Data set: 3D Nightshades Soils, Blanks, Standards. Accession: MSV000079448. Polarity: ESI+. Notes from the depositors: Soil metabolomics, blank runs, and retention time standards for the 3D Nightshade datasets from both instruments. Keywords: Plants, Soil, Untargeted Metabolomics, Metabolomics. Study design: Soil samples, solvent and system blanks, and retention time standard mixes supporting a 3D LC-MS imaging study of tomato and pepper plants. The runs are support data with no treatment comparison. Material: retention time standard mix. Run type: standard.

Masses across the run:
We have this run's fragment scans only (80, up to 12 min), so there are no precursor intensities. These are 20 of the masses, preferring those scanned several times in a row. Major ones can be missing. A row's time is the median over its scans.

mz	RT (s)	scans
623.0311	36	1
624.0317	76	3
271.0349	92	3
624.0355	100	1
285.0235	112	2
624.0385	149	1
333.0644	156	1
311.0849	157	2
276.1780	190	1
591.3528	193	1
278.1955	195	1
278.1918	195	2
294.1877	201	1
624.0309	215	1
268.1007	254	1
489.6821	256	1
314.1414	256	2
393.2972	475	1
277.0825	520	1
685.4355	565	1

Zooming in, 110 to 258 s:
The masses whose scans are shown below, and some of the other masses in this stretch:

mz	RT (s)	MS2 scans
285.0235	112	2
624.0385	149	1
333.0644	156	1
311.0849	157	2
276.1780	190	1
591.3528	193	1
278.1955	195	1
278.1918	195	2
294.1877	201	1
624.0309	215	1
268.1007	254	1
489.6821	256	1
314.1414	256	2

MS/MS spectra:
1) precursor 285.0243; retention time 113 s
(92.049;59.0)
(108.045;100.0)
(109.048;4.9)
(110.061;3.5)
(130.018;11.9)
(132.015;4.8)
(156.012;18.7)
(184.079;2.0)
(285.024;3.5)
Likely Sulfachloropyridazine, Nc1ccc(S(=O)(=O)Nc2ccc(Cl)nn2)cc1 (C10H9ClN4O2S, [M+H]+).
Structure candidates for C10H9ClN4O2S [M+H]+, most likely first:
  Sulfachloropyridazine, Nc1ccc(S(=O)(=O)Nc2ccc(Cl)nn2)cc1 (0.83)
  Sulfaclozine, Nc1ccc(S(=O)(=O)Nc2cncc(Cl)n2)cc1 (0.06)
  something else (0.11)
Assigned peaks:
  92.049: C6H6N+ (piece *c1ccc(N)cc1)
  108.045: C6H6NO+ (loss of C4H4ClN3OS)
  156.012: C6H6NO2S+ (piece *S(=O)(=O)c1ccc(N)cc1)
  285.024: C10H10ClN4O2S+ (precursor)

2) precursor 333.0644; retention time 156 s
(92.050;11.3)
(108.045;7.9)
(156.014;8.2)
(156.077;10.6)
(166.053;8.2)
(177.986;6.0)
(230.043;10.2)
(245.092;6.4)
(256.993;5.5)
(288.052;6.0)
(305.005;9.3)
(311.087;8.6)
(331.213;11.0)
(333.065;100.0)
Likely Sulfadimethoxine, COc1cc(NS(=O)(=O)c2ccc(N)cc2)nc(OC)n1 (C12H14N4O4S, [M+Na]+). This ion alone may not settle the call.
Assigned peaks:
  92.050: C6H6N+ (piece *c1ccc(N)cc1)
  108.045: C6H6NO+
  177.986: C4HN3NaO4+ (loss of C8H13NS)
  245.092: C11H14N2NaO3+ (loss of CN2OS)
  333.065: C12H14N4NaO4S+ (precursor)

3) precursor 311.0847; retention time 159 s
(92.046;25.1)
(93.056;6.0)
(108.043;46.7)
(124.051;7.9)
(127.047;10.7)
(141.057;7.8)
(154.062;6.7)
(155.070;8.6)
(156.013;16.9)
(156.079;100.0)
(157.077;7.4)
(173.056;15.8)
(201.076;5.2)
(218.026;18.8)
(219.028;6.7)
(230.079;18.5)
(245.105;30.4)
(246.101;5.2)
Elutes with scan 2, and together they fit one molecule, C12H14N4O4S, as [M+Na]+ there and [M+H]+ here. Likely Sulfadimethoxine, COc1cc(NS(=O)(=O)c2ccc(N)cc2)nc(OC)n1 (C12H14N4O4S, [M+H]+). Class: Benzene and substituted derivatives.
Structure candidates for C12H14N4O4S [M+H]+, most likely first:
  Sulfadimethoxine, COc1cc(NS(=O)(=O)c2ccc(N)cc2)nc(OC)n1 (0.77)
  sulphamoprine, COc1cc(OC)nc(NS(=O)(=O)c2ccc(N)cc2)n1 (0.09)
  Sulfadoxine, COc1ncnc(NS(=O)(=O)c2ccc(N)cc2)c1OC (0.05)
  something else (0.09)
Assigned peaks:
  93.056: C3H9O3+
  108.043: C6H6NO+
  124.051: C5H6N3O+ (loss of C7H9NO3S)
  154.062: C6H8N3O2+ (piece *Nc1cc(OC)nc(OC)n1)
  155.070: C8H11O3+ (loss of C4H4N4OS)
  156.013: C6H6NO2S+ (piece *S(=O)(=O)c1ccc(N)cc1)
  157.077: C10H9N2+ (loss of C2H6N2O4S)
  173.056: C6H9N2O4+ (loss of C6H6N2S)
  201.076: C10H9N4O+ (loss of C2H6O3S)
  218.026: C11H8NO2S+ (loss of CH7N3O2)
  245.105: C12H13N4O2+ (loss of H2O2S)

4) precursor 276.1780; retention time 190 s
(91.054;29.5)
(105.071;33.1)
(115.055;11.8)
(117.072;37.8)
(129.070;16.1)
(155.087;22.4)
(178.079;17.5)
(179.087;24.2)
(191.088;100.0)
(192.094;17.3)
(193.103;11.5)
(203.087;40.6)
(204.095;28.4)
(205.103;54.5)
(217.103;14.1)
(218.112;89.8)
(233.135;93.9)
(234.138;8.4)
The ion is C20H22N+. Some main peaks are unassigned, so the spectrum may be mixed.

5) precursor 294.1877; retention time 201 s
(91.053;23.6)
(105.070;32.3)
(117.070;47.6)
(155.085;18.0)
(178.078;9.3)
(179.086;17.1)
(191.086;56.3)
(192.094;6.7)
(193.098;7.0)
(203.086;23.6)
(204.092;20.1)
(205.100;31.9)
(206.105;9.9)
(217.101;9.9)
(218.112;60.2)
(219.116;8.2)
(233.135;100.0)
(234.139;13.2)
The ion is C20H24NO+. Class: Dibenzocycloheptenes.
Assigned peaks:
  91.053: C7H7+
  105.070: C8H9+ (loss of C12H15NO)
  117.070: C9H9+ (loss of C11H15NO)
  155.085: C12H11+ (loss of C8H13NO)
  179.086: C14H11+ (loss of C6H13NO)
  191.086: C15H11+ (loss of C5H13NO)
  205.100: C16H13+ (loss of C4H11NO)
  217.101: C17H13+

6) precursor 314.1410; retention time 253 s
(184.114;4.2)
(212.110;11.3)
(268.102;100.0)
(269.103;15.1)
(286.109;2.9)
Reads as calcium adduct ion (CaC17H24NO2+).

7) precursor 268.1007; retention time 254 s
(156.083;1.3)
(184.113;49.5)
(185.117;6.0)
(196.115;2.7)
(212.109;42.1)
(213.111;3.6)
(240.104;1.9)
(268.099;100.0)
Tentative formulas, best first: C13H18NO3S+ 0.73. If right, neutral C13H17NO3S, [M+H]+. If C13H18NO3S+: fragment formulas: 212.109 C11H18NOS+, 196.115 C11H18NS+.

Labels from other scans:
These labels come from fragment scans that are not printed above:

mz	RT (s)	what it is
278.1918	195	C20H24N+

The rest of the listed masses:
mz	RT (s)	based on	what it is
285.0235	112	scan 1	likely Sulfachloropyridazine, C10H9ClN4O2S [M+H]+, often an added standard
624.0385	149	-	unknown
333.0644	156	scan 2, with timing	probably [M+Na]+ of the molecule that gives 311.0849 (likely Sulfadimethoxine), often an added standard
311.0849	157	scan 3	likely Sulfadimethoxine, C12H14N4O4S [M+H]+, often an added standard
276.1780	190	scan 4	probably C20H22N+ (the spectrum may be mixed)
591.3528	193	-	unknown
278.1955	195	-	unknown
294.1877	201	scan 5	C20H24NO+
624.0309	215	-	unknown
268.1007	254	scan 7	unknown
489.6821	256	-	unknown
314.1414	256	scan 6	probably a calcium adduct ion

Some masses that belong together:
- At 157 s, 2 masses probably come from one molecule, likely Sulfadimethoxine (C12H14N4O4S), often an added standard: 311.0849 [M+H]+ and 333.0644 [M+Na]+.